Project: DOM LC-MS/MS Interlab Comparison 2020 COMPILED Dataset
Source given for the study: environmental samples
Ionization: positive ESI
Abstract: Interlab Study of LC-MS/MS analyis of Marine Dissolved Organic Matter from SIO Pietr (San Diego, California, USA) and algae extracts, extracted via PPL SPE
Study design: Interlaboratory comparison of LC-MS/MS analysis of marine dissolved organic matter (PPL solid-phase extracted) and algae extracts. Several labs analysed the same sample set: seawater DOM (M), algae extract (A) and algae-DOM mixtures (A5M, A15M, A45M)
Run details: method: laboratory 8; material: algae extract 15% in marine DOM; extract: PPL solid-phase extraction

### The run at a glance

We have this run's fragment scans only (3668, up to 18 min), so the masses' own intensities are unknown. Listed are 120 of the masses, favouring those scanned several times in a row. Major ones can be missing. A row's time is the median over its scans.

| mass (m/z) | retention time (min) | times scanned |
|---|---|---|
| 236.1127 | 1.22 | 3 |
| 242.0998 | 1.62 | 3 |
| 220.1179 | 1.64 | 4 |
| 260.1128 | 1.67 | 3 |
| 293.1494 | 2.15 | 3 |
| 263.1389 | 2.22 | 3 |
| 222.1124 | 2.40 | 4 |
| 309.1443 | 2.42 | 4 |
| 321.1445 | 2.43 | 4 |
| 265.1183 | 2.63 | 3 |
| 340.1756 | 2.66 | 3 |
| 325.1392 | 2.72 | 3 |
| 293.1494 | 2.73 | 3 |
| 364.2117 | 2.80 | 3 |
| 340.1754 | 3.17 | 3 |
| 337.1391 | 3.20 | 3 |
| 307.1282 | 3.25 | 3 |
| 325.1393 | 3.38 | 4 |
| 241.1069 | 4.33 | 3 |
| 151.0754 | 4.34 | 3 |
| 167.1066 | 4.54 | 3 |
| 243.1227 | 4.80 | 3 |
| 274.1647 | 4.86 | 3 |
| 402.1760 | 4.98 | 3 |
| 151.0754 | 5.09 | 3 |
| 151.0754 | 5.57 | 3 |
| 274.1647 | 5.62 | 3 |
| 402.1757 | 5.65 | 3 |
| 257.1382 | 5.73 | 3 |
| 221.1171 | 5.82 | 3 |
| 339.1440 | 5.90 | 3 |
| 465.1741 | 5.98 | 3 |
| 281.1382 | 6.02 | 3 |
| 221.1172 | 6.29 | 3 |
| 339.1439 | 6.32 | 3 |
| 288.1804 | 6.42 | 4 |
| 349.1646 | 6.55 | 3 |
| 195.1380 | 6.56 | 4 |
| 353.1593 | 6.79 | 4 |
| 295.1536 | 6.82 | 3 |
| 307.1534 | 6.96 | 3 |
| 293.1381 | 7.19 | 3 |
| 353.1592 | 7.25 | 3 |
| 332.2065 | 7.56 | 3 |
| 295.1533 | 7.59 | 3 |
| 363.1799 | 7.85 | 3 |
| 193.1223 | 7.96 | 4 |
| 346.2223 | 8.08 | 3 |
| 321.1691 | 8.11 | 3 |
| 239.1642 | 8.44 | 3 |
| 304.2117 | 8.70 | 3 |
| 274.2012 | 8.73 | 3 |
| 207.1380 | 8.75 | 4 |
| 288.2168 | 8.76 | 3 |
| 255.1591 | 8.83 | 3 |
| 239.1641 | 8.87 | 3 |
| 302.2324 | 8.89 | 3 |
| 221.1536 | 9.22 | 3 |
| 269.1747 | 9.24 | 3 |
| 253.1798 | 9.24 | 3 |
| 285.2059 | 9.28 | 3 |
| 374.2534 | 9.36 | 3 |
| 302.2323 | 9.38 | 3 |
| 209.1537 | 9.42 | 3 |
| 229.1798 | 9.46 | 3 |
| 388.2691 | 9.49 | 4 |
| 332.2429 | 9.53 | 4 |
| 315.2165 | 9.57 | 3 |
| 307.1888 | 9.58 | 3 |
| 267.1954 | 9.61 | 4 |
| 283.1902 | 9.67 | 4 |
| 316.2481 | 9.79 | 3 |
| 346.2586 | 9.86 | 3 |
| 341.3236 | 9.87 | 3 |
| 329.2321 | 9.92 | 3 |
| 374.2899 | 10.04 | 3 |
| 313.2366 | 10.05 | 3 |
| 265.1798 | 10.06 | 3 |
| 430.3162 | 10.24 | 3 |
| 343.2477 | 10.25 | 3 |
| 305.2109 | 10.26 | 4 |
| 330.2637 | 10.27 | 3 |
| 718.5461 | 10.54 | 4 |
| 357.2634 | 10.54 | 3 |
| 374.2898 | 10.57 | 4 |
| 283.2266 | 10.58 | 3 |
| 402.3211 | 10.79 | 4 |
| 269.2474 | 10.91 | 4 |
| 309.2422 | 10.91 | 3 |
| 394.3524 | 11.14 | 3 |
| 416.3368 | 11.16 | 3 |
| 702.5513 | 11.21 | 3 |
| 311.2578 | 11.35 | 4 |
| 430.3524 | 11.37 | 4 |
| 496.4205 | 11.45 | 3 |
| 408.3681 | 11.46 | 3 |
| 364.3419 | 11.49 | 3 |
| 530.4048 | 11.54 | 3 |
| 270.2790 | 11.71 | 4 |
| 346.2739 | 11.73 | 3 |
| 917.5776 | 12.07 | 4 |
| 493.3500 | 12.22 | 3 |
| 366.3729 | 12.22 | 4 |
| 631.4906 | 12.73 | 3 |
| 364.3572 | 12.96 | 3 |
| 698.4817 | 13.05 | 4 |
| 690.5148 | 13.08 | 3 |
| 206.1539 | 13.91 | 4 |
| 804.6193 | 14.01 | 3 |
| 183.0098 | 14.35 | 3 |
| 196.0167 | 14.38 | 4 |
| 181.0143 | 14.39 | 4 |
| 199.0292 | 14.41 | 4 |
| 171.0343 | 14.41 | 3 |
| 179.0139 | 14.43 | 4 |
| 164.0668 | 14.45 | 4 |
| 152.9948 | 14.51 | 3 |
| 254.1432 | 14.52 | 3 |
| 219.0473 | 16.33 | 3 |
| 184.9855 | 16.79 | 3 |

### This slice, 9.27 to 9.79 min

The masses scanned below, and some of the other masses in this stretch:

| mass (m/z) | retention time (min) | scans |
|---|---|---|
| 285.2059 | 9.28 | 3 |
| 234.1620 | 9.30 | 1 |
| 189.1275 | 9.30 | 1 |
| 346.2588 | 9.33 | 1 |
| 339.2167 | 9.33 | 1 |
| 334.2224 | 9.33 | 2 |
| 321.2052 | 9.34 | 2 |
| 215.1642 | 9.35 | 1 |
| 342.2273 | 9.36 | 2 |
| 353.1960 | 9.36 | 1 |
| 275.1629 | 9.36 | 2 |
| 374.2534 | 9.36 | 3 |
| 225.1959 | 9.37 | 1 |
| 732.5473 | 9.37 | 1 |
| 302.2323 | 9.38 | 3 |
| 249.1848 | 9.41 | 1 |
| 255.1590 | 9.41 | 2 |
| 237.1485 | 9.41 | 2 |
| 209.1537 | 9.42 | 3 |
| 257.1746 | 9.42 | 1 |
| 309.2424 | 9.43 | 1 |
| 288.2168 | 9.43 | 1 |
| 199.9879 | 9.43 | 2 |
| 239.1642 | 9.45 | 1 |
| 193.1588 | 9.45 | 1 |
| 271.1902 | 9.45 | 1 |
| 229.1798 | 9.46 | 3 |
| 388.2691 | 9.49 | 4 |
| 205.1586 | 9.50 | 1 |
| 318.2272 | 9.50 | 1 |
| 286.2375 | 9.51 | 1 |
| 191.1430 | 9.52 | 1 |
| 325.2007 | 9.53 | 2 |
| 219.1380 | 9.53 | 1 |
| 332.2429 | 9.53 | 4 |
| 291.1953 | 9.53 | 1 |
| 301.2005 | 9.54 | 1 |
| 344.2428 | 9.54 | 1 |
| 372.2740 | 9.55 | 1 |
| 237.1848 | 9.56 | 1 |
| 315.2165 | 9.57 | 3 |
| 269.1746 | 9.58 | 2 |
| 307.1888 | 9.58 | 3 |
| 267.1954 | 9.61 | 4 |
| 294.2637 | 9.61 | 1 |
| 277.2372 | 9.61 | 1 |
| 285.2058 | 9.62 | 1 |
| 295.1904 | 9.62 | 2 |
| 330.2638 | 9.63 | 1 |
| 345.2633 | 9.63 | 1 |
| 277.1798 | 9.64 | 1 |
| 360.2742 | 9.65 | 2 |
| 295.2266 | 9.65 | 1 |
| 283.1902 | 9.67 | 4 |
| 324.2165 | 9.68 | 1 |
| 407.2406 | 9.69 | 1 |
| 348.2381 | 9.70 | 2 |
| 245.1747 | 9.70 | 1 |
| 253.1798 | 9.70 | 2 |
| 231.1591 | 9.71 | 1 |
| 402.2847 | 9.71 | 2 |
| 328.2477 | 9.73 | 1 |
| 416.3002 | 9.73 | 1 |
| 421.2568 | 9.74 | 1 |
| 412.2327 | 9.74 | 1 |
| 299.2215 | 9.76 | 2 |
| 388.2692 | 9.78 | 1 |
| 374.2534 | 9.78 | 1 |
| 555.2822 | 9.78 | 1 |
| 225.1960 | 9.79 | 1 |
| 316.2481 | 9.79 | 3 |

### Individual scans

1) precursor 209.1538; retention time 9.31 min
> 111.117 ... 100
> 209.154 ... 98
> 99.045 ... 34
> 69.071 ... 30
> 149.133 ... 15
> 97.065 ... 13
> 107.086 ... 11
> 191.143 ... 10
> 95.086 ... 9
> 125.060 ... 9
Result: The ion is C13H21O2+.
Peaks: 209.154: C13H21O2+ precursor | 191.143: C13H19O+ (H2O lost) | 149.133: C11H17+ (C2H4O2 lost) | 125.060: C7H9O2+ (C6H12 lost) | 111.117: C8H15+ (C5H6O2 lost) | 107.086: C8H11+ | 99.045: C5H7O2+ | 97.065: C6H9O+ | 95.086: C7H11+ | 69.071: C5H9+

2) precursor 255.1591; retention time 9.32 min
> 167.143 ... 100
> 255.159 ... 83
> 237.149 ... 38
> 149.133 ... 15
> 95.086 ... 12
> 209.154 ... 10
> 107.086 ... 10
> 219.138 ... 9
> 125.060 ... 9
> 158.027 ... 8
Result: The ion is C14H23O4+.
Peaks: 255.159: C14H23O4+ precursor | 237.149: C14H21O3+ (H2O lost) | 219.138: C14H19O2+ (2 H2O lost) | 209.154: C13H21O2+ (CH2O2 lost) | 167.143: C11H19O+ (C3H4O3 lost) | 149.133: C11H17+ | 125.060: C7H9O2+ | 107.086: C8H11+ | 95.086: C7H11+

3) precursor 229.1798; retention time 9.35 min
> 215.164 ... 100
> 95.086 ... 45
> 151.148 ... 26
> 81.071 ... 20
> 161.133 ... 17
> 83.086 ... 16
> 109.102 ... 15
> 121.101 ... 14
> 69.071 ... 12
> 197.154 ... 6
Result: Ion C13H25O3+, likely [M+H]+ of C13H24O3; structure open. Class: Fatty Acyls.
Peaks: 215.164: C12H23O3+ (CH2 lost) | 197.154: C12H21O2+ (CH4O lost) | 161.133: C12H17+ | 151.148: C11H19+ (C2H6O3 lost) | 121.101: C9H13+ | 109.102: C8H13+ | 95.086: C7H11+ | 83.086: C6H11+ | 81.071: C6H9+ | 69.071: C5H9+

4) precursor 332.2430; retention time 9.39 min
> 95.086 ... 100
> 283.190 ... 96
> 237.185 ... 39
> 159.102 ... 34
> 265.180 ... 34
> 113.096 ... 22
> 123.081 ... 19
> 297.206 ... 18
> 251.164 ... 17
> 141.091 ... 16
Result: The ion is C17H34NO5+.
Peaks: 297.206: C17H29O4+ (H2O + NH3 lost) | 283.190: C16H27O4+ | 265.180: C16H25O3+ | 251.164: C15H23O3+ | 237.185: C15H25O2+ | 159.102: C8H15O3+ | 141.091: C8H13O2+ | 123.081: C8H11O+ | 113.096: C7H13O+ | 95.086: C7H11+

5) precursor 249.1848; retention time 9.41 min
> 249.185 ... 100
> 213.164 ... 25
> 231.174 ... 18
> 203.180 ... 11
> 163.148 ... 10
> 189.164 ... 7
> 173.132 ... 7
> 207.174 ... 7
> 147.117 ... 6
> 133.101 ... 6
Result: The ion is C16H25O2+.
Peaks: 249.185: C16H25O2+ precursor | 231.174: C16H23O+ (H2O lost) | 213.164: C16H21+ (2 H2O lost) | 207.174: C14H23O+ (C2H2O lost) | 203.180: C15H23+ (CH2O2 lost) | 189.164: C14H21+ (C2H4O2 lost) | 173.132: C13H17+ (C3H8O2 lost) | 163.148: C12H19+ (C4H6O2 lost) | 147.117: C11H15+ | 133.101: C10H13+

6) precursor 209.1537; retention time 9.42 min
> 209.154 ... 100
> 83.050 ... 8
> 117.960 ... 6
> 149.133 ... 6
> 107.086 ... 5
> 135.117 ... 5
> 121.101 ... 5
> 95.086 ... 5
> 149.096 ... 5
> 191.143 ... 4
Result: The ion is C13H21O2+.
Peaks: 209.154: C13H21O2+ precursor | 191.143: C13H19O+ (H2O lost) | 149.133: C11H17+ (C2H4O2 lost) | 149.096: C10H13O+ (C3H8O lost) | 135.117: C10H15+ (C3H6O2 lost) | 121.101: C9H13+ (C4H8O2 lost) | 107.086: C8H11+ | 95.086: C7H11+ | 83.050: C5H7O+

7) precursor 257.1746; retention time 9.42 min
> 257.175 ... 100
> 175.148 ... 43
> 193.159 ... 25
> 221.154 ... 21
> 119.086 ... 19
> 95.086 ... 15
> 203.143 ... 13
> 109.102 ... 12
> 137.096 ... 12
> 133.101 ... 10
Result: The ion is C14H25O4+. Class: Fatty Acyls.
Peaks: 257.175: C14H25O4+ precursor | 221.154: C14H21O2+ (2 H2O lost) | 203.143: C14H19O+ (3 H2O lost) | 193.159: C13H21O+ (CH2O2 + H2O lost) | 175.148: C13H19+ | 137.096: C9H13O+ | 133.101: C10H13+ | 119.086: C9H11+ | 109.102: C8H13+ | 95.086: C7H11+

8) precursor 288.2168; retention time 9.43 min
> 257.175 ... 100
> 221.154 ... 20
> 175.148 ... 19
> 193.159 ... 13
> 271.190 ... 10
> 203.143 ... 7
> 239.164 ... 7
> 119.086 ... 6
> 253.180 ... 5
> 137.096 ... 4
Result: The ion is C15H30NO4+.
Peaks: 271.190: C15H27O4+ (NH3 lost) | 257.175: C14H25O4+ (CH5N lost) | 253.180: C15H25O3+ (H2O + NH3 lost) | 239.164: C14H23O3+ | 221.154: C14H21O2+ | 203.143: C14H19O+ | 193.159: C13H21O+ | 175.148: C13H19+ | 137.096: C9H13O+ | 119.086: C9H11+

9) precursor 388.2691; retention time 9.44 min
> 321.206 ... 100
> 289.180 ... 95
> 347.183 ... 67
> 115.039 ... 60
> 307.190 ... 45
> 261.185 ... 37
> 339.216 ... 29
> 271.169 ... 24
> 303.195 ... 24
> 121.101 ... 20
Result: Ion C20H38NO6+, likely [M+NH4]+ of C20H34O6; structure open.
Peaks: 321.206: C19H29O4+ | 307.190: C18H27O4+ | 303.195: C19H27O3+ | 289.180: C18H25O3+ | 271.169: C18H23O2+ | 261.185: C17H25O2+ | 121.101: C9H13+ | 115.039: C5H7O3+

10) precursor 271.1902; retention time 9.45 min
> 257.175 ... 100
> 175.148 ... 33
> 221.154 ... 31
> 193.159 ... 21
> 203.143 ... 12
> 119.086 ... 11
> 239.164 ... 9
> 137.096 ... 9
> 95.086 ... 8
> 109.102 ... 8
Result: The ion is C15H27O4+.
Peaks: 257.175: C14H25O4+ (CH2 lost) | 239.164: C14H23O3+ (CH4O lost) | 221.154: C14H21O2+ | 203.143: C14H19O+ | 193.159: C13H21O+ (C2H6O3 lost) | 175.148: C13H19+ | 137.096: C9H13O+ | 119.086: C9H11+ | 109.102: C8H13+ | 95.086: C7H11+

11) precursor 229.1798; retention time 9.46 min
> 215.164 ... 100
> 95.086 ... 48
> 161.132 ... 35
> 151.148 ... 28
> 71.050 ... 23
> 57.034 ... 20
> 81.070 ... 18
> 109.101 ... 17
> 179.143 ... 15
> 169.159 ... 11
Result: Ion C13H25O3+, likely [M+H]+ of C13H24O3; structure open. Class: Fatty Acyls.
Peaks: 215.164: C12H23O3+ (CH2 lost) | 179.143: C12H19O+ | 169.159: C11H21O+ (C2H4O2 lost) | 161.132: C12H17+ | 151.148: C11H19+ (C2H6O3 lost) | 109.101: C8H13+ | 95.086: C7H11+ | 81.070: C6H9+ | 71.050: C4H7O+ | 57.034: C3H5O+

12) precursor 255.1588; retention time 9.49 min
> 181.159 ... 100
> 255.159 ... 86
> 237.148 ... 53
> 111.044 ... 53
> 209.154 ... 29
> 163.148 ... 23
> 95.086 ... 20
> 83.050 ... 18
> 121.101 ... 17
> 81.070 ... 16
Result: The ion is C14H23O4+.
Peaks: 255.159: C14H23O4+ precursor | 237.148: C14H21O3+ (H2O lost) | 209.154: C13H21O2+ (CH2O2 lost) | 181.159: C12H21O+ (C2H2O3 lost) | 163.148: C12H19+ (C2H4O4 lost) | 121.101: C9H13+ | 111.044: C6H7O2+ | 95.086: C7H11+ | 83.050: C5H7O+ | 81.070: C6H9+

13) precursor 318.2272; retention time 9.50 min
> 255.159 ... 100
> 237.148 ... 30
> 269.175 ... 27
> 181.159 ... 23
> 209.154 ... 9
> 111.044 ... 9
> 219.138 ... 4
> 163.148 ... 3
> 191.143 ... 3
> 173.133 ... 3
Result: The ion is C16H32NO5+.
Peaks: 269.175: C15H25O4+ | 255.159: C14H23O4+ | 237.148: C14H21O3+ | 219.138: C14H19O2+ | 209.154: C13H21O2+ | 181.159: C12H21O+ | 111.044: C6H7O2+

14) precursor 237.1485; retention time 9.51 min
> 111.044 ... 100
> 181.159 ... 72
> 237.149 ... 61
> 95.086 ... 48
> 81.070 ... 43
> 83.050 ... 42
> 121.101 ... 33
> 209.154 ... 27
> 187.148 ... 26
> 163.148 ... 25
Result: The ion is C14H21O3+.
Peaks: 237.149: C14H21O3+ precursor | 209.154: C13H21O2+ (CO lost) | 181.159: C12H21O+ (C2O2 lost) | 163.148: C12H19+ (C2H2O3 lost) | 121.101: C9H13+ | 111.044: C6H7O2+ | 95.086: C7H11+ | 83.050: C5H7O+ | 81.070: C6H9+

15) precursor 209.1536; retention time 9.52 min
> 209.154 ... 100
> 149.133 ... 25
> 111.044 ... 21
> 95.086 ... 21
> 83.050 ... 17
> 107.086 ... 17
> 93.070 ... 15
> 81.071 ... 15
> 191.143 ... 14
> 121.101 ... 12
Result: The ion is C13H21O2+.
Peaks: 209.154: C13H21O2+ precursor | 191.143: C13H19O+ (H2O lost) | 149.133: C11H17+ (C2H4O2 lost) | 121.101: C9H13+ (C4H8O2 lost) | 111.044: C6H7O2+ (C7H14 lost) | 107.086: C8H11+ | 95.086: C7H11+ | 93.070: C7H9+ | 83.050: C5H7O+ | 81.071: C6H9+

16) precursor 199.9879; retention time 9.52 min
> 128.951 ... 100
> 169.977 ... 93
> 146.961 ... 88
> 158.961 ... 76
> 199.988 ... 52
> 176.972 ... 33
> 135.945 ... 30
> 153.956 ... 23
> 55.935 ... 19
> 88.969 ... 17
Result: Reads as inorganic or metal-containing ion.

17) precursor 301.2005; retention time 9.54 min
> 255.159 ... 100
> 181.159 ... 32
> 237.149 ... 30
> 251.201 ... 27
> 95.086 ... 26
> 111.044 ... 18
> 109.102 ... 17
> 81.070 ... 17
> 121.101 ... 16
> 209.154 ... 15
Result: Ion C16H29O5+, likely [M+H]+ of C16H28O5; structure open.
Peaks: 255.159: C14H23O4+ (C2H6O lost) | 237.149: C14H21O3+ | 209.154: C13H21O2+ (C3H8O3 lost) | 181.159: C12H21O+ | 121.101: C9H13+ | 111.044: C6H7O2+ | 109.102: C8H13+ | 95.086: C7H11+ | 81.070: C6H9+

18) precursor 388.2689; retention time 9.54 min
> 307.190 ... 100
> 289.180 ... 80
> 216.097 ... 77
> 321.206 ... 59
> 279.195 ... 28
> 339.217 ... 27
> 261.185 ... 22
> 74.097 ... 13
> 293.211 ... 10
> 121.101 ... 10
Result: Ion C20H38NO6+, likely [M+NH4]+ of C20H34O6; structure open.
Peaks: 339.217: C19H31O5+ | 321.206: C19H29O4+ | 307.190: C18H27O4+ | 293.211: C18H29O3+ | 289.180: C18H25O3+ | 279.195: C17H27O3+ | 261.185: C17H25O2+ | 121.101: C9H13+

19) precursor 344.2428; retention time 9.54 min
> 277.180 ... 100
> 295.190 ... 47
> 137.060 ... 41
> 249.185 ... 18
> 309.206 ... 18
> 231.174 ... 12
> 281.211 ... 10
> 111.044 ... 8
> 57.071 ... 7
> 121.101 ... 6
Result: The ion is C18H34NO5+.
Peaks: 309.206: C18H29O4+ (H2O + NH3 lost) | 295.190: C17H27O4+ | 281.211: C17H29O3+ (CH5NO2 lost) | 277.180: C17H25O3+ | 249.185: C16H25O2+ | 231.174: C16H23O+ | 137.060: C8H9O2+ | 121.101: C9H13+ | 111.044: C6H7O2+ | 57.071: C4H9+

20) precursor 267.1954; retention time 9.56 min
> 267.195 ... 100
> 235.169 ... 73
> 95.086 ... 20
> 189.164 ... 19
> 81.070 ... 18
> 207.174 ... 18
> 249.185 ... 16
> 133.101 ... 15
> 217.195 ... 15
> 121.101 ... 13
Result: The ion is C16H27O3+.
Peaks: 267.195: C16H27O3+ precursor | 249.185: C16H25O2+ (H2O lost) | 235.169: C15H23O2+ (CH4O lost) | 207.174: C14H23O+ (C2H4O2 lost) | 189.164: C14H21+ (C2H6O3 lost) | 133.101: C10H13+ | 121.101: C9H13+ | 95.086: C7H11+ | 81.070: C6H9+

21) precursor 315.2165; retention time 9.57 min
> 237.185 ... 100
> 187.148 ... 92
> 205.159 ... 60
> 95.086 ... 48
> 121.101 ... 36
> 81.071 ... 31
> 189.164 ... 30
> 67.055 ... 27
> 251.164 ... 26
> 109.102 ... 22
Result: Ion C17H31O5+, likely [M+H]+ of C17H30O5; structure open.
Peaks: 251.164: C15H23O3+ | 237.185: C15H25O2+ (C2H6O3 lost) | 205.159: C14H21O+ | 189.164: C14H21+ | 187.148: C14H19+ | 121.101: C9H13+ | 109.102: C8H13+ | 95.086: C7H11+ | 81.071: C6H9+ | 67.055: C5H7+

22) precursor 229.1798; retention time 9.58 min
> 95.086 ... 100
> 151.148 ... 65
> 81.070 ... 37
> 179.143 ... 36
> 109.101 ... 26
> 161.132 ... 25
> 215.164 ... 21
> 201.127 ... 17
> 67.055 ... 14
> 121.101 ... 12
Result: Ion C13H25O3+, likely [M+H]+ of C13H24O3; structure open.
Peaks: 215.164: C12H23O3+ (CH2 lost) | 179.143: C12H19O+ | 161.132: C12H17+ | 151.148: C11H19+ (C2H6O3 lost) | 121.101: C9H13+ | 109.101: C8H13+ | 95.086: C7H11+ | 81.070: C6H9+ | 67.055: C5H7+

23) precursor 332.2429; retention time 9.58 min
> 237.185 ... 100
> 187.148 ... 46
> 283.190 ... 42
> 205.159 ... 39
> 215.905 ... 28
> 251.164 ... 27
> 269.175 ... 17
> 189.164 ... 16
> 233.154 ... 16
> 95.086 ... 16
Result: Comes out with scan 21, and the two masses fit one molecule, C17H30O5, as [M+H]+ there and [M+NH4]+ here. So this ion is probably C17H34NO5+.
Peaks: 283.190: C16H27O4+ | 269.175: C15H25O4+ | 251.164: C15H23O3+ | 237.185: C15H25O2+ | 233.154: C15H21O2+ | 205.159: C14H21O+ | 189.164: C14H21+ | 187.148: C14H19+ | 95.086: C7H11+

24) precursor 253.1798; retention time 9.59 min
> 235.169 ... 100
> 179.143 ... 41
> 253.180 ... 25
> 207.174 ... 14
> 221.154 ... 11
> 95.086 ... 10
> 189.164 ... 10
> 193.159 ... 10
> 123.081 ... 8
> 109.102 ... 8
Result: The ion is C15H25O3+.
Peaks: 253.180: C15H25O3+ precursor | 235.169: C15H23O2+ (H2O lost) | 221.154: C14H21O2+ (CH4O lost) | 207.174: C14H23O+ (CH2O2 lost) | 193.159: C13H21O+ (C2H4O2 lost) | 189.164: C14H21+ (CH2O2 + H2O lost) | 179.143: C12H19O+ (C3H6O2 lost) | 123.081: C8H11O+ | 109.102: C8H13+ | 95.086: C7H11+

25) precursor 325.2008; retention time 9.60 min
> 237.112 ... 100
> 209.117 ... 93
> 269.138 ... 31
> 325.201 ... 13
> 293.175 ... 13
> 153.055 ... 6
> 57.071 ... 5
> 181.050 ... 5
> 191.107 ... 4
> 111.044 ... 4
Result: Best ion formula, uncertain: C18H29O5+.
Peaks: 325.201: C18H29O5+ precursor | 293.175: C17H25O4+ (CH4O lost) | 269.138: C14H21O5+ (C4H8 lost) | 237.112: C13H17O4+ (C5H12O lost) | 209.117: C12H17O3+ | 181.050: C9H9O4+ | 153.055: C8H9O3+ | 57.071: C4H9+

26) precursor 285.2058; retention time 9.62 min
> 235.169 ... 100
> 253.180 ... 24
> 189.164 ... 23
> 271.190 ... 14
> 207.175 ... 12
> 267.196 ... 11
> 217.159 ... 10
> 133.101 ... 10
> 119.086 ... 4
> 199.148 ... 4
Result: The ion is C16H29O4+.
Peaks: 271.190: C15H27O4+ (CH2 lost) | 267.196: C16H27O3+ (H2O lost) | 253.180: C15H25O3+ (CH4O lost) | 235.169: C15H23O2+ | 217.159: C15H21O+ | 207.175: C14H23O+ (C2H6O3 lost) | 199.148: C15H19+ | 189.164: C14H21+ | 133.101: C10H13+ | 119.086: C9H11+

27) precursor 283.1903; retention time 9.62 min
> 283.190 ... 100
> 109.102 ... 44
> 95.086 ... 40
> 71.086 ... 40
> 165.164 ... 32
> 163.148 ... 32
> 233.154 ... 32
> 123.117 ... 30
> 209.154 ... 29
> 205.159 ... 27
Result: The ion is C16H27O4+.
Peaks: 283.190: C16H27O4+ precursor | 233.154: C15H21O2+ | 209.154: C13H21O2+ (C3H6O2 lost) | 205.159: C14H21O+ (C2H6O3 lost) | 165.164: C12H21+ | 163.148: C12H19+ | 123.117: C9H15+ | 109.102: C8H13+ | 95.086: C7H11+ | 71.086: C5H11+

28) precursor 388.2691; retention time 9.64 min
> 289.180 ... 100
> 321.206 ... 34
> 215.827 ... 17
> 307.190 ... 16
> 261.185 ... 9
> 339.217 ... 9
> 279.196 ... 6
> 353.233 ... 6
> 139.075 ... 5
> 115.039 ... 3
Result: Ion C20H38NO6+, likely [M+NH4]+ of C20H34O6; structure open.
Peaks: 353.233: C20H33O5+ (H2O + NH3 lost) | 339.217: C19H31O5+ | 321.206: C19H29O4+ | 307.190: C18H27O4+ | 289.180: C18H25O3+ | 279.196: C17H27O3+ | 261.185: C17H25O2+ | 139.075: C8H11O2+

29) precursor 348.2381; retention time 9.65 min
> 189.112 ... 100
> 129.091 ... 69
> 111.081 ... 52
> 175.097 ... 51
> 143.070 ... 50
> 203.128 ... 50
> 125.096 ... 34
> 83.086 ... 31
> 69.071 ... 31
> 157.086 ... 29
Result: Ion C17H34NO6+, likely [M+NH4]+ of C17H30O6; structure open.
Peaks: 203.128: C10H19O4+ | 189.112: C9H17O4+ | 175.097: C8H15O4+ | 157.086: C8H13O3+ | 143.070: C7H11O3+ | 129.091: C7H13O2+ | 125.096: C8H13O+ | 111.081: C7H11O+ | 83.086: C6H11+ | 69.071: C5H9+

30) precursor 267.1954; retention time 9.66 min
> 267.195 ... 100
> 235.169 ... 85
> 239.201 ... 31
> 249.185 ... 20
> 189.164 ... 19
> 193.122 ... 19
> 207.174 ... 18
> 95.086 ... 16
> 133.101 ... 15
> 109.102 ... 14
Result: The ion is C16H27O3+.
Peaks: 267.195: C16H27O3+ precursor | 249.185: C16H25O2+ (H2O lost) | 239.201: C15H27O2+ (CO lost) | 235.169: C15H23O2+ (CH4O lost) | 207.174: C14H23O+ (C2H4O2 lost) | 193.122: C12H17O2+ (C4H10O lost) | 189.164: C14H21+ (C2H6O3 lost) | 133.101: C10H13+ | 109.102: C8H13+ | 95.086: C7H11+

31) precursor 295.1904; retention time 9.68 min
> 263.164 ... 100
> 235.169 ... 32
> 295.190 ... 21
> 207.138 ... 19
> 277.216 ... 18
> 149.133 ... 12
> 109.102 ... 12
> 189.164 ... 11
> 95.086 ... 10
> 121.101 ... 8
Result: Ion C17H27O4+, likely [M+H]+ of C17H26O4; structure open.
Peaks: 295.190: C17H27O4+ precursor | 263.164: C16H23O3+ (CH4O lost) | 235.169: C15H23O2+ (C2H4O2 lost) | 207.138: C13H19O2+ (C4H8O2 lost) | 189.164: C14H21+ | 149.133: C11H17+ | 121.101: C9H13+ | 109.102: C8H13+ | 95.086: C7H11+

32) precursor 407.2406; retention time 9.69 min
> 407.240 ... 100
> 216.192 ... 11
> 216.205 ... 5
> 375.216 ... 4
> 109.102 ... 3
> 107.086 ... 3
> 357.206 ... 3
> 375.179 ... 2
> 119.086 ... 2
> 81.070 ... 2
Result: Ion C21H36NaO6+, likely [M+Na]+ of C21H36O6; structure open. Another ion of the same compound would help confirm this.
Peaks: 407.240: C21H36NaO6+ precursor | 375.216: C20H32NaO5+ (CH4O lost) | 119.086: C9H11+ | 109.102: C8H13+ | 107.086: C8H11+ | 81.070: C6H9+

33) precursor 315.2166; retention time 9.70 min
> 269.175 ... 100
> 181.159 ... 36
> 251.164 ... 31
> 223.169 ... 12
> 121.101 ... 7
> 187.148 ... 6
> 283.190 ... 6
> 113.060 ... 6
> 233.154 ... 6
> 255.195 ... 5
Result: Ion C17H31O5+, likely [M+H]+ of C17H30O5; structure open.
Peaks: 283.190: C16H27O4+ (CH4O lost) | 269.175: C15H25O4+ (C2H6O lost) | 255.195: C15H27O3+ (C2H4O2 lost) | 251.164: C15H23O3+ | 233.154: C15H21O2+ | 223.169: C14H23O2+ (C3H8O3 lost) | 187.148: C14H19+ | 181.159: C12H21O+ | 121.101: C9H13+ | 113.060: C6H9O2+

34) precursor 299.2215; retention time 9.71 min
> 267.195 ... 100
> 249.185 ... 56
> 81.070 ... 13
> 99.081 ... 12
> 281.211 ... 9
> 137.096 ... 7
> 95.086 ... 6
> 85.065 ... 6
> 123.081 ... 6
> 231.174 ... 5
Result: Ion C17H31O4+, likely [M+H]+ of C17H30O4; structure open.
Peaks: 281.211: C17H29O3+ (H2O lost) | 267.195: C16H27O3+ (CH4O lost) | 249.185: C16H25O2+ | 231.174: C16H23O+ | 137.096: C9H13O+ | 123.081: C8H11O+ | 99.081: C6H11O+ | 95.086: C7H11+ | 85.065: C5H9O+ | 81.070: C6H9+

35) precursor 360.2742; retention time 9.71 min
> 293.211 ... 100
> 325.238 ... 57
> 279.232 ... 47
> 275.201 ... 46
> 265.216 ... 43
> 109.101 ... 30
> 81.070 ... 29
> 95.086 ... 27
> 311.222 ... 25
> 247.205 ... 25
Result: The ion is C19H38NO5+.
Peaks: 325.238: C19H33O4+ (H2O + NH3 lost) | 311.222: C18H31O4+ | 293.211: C18H29O3+ | 279.232: C18H31O2+ | 275.201: C18H27O2+ | 109.101: C8H13+ | 95.086: C7H11+ | 81.070: C6H9+

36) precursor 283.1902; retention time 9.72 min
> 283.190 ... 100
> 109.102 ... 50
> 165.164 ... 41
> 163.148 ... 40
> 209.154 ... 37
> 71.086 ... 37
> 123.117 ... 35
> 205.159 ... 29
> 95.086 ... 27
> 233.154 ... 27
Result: Best ion formula, uncertain: C16H27O4+.
Peaks: 283.190: C16H27O4+ precursor | 233.154: C15H21O2+ | 209.154: C13H21O2+ (C3H6O2 lost) | 205.159: C14H21O+ (C2H6O3 lost) | 165.164: C12H21+ | 163.148: C12H19+ | 123.117: C9H15+ | 109.102: C8H13+ | 95.086: C7H11+ | 71.086: C5H11+

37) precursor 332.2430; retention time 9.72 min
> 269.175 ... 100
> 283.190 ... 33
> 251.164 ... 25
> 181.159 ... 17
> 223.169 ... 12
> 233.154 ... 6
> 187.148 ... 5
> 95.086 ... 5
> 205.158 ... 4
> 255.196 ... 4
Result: Comes out with scan 21, and the two masses fit one molecule, C17H30O5, as [M+H]+ there and [M+NH4]+ here. That would make the ion C17H34NO5+.
Peaks: 283.190: C16H27O4+ | 269.175: C15H25O4+ | 255.196: C15H27O3+ (C2H7NO2 lost) | 251.164: C15H23O3+ | 233.154: C15H21O2+ | 223.169: C14H23O2+ | 205.158: C14H21O+ | 187.148: C14H19+ | 181.159: C12H21O+ | 95.086: C7H11+

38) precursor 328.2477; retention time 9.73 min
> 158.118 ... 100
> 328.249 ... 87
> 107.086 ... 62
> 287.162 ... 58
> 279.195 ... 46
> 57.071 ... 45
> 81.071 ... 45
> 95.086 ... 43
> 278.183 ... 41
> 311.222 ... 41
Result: Best ion formula, uncertain: C18H34NO4+.
Peaks: 328.249: C18H34NO4+ precursor | 311.222: C18H31O4+ (NH3 lost) | 158.118: C8H16NO2+ | 107.086: C8H11+ | 95.086: C7H11+ | 81.071: C6H9+ | 57.071: C4H9+

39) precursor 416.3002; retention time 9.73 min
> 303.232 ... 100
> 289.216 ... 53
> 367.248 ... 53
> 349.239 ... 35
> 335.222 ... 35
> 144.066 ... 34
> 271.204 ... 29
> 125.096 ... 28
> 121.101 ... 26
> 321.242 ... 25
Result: The ion is C22H42NO6+.
Peaks: 367.248: C21H35O5+ | 349.239: C21H33O4+ | 335.222: C20H31O4+ | 321.242: C20H33O3+ | 303.232: C20H31O2+ | 289.216: C19H29O2+ | 125.096: C8H13O+ | 121.101: C9H13+

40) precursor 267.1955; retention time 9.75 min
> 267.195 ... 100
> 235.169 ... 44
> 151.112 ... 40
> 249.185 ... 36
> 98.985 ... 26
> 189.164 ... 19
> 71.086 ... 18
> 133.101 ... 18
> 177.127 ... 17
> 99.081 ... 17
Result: The ion is C16H27O3+.
Peaks: 267.195: C16H27O3+ precursor | 249.185: C16H25O2+ (H2O lost) | 235.169: C15H23O2+ (CH4O lost) | 189.164: C14H21+ (C2H6O3 lost) | 177.127: C12H17O+ (C4H10O2 lost) | 151.112: C10H15O+ | 133.101: C10H13+ | 99.081: C6H11O+ | 71.086: C5H11+

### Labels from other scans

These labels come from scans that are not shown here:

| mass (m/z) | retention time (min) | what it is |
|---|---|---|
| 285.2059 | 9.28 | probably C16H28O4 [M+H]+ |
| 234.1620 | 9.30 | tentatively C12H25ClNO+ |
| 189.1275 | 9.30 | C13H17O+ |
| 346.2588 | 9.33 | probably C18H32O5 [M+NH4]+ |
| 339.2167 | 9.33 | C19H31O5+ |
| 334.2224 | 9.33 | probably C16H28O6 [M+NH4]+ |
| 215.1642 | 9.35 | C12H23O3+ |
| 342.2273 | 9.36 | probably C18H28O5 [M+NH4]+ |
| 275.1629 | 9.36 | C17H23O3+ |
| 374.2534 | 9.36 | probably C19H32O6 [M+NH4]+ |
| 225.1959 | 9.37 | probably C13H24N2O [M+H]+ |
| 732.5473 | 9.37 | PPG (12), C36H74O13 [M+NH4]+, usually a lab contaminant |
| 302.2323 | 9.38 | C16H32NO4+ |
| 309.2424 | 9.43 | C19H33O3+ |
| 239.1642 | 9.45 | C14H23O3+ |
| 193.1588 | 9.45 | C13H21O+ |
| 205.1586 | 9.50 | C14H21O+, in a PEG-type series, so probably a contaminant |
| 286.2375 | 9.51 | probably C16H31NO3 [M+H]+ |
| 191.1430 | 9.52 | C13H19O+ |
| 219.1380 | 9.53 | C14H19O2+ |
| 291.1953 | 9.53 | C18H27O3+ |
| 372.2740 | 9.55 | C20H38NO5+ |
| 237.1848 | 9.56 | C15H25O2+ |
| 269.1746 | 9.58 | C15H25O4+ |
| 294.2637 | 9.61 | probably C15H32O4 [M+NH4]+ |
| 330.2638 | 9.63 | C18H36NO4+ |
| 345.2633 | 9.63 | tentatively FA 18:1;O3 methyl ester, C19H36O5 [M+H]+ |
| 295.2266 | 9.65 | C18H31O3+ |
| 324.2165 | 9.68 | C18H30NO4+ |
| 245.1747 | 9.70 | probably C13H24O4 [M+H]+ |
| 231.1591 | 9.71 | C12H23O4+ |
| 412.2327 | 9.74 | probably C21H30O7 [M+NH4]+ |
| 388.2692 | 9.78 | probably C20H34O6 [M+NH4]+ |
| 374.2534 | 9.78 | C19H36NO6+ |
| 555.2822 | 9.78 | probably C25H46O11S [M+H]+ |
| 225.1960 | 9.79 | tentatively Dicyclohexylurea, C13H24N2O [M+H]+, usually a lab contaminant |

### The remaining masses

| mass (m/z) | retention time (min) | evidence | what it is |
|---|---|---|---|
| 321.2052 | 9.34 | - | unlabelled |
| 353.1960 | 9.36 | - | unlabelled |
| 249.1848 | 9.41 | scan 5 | C16H25O2+, in a PEG-type series, so probably a contaminant |
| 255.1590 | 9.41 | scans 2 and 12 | C14H23O4+ |
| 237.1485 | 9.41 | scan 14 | C14H21O3+ |
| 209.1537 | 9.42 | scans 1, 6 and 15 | C13H21O2+ |
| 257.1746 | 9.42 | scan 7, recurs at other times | C14H25O4+ (perhaps background, or a peak's tail) |
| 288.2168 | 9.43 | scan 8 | C15H30NO4+ |
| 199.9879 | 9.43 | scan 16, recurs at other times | probably an inorganic or metal-containing ion (perhaps background, or a peak's tail) |
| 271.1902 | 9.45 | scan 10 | C15H27O4+ |
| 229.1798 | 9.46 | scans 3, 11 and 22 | probably C13H24O3 [M+H]+ |
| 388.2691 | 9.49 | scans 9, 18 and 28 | probably C20H34O6 [M+NH4]+ |
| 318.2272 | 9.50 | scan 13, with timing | probably [M+NH4]+ of the molecule that gives 301.2005 (C16H28O5) |
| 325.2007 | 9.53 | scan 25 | tentatively C18H29O5+ |
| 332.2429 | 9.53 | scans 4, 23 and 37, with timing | probably [M+NH4]+ of the molecule that gives 315.2165 (C17H30O5) |
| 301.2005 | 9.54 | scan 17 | probably C16H28O5 [M+H]+ |
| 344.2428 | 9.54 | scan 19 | C18H34NO5+ |
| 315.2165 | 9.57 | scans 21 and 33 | probably C17H30O5 [M+H]+ |
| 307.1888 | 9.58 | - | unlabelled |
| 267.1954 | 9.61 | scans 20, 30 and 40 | C16H27O3+ |
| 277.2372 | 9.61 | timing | probably [M+H]+ of the molecule that gives 294.2637 (C15H32O4) |
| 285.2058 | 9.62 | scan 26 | C16H29O4+ |
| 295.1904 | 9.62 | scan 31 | probably C17H26O4 [M+H]+ |
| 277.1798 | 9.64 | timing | probably [M+H-H2O]+ of the molecule that gives 295.1904 (C17H26O4) |
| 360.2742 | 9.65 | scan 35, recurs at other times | C19H38NO5+ (perhaps background, or a peak's tail) |
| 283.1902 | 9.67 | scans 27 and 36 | C16H27O4+ |
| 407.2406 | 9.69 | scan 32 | probably C21H36O6 [M+Na]+ |
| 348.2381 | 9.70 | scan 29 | probably C17H30O6 [M+NH4]+ |
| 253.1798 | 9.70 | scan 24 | C15H25O3+ |
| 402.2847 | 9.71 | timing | probably [M+NH4]+ of the molecule that gives 407.2406 (C21H36O6) |
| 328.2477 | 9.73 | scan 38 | tentatively C18H34NO4+ |
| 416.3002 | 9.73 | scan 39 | C22H42NO6+ |
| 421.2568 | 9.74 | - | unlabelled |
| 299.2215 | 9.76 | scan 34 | probably C17H30O4 [M+H]+ |
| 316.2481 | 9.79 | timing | probably [M+NH4]+ of the molecule that gives 299.2215 (C17H30O4) |

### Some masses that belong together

- At 9.54 min, 2 masses probably come from one molecule, C16H28O5: 301.2005 [M+H]+ and 318.2272 [M+NH4]+.
- At 9.57 min, 2 masses probably come from one molecule, C17H30O5: 315.2165 [M+H]+ and 332.2429 [M+NH4]+.
- At 9.61 min, 2 masses probably come from one molecule, C15H32O4: 294.2637 [M+NH4]+ and 277.2372 [M+H]+.
- At 9.62 min, 2 masses probably come from one molecule, C17H26O4: 295.1904 [M+H]+ and 277.1798 [M+H-H2O]+.
- At 9.69 min, 2 masses probably come from one molecule, C21H36O6: 407.2406 [M+Na]+ and 402.2847 [M+NH4]+.
- At 9.76 min, 2 masses probably come from one molecule, C17H30O4: 299.2215 [M+H]+ and 316.2481 [M+NH4]+.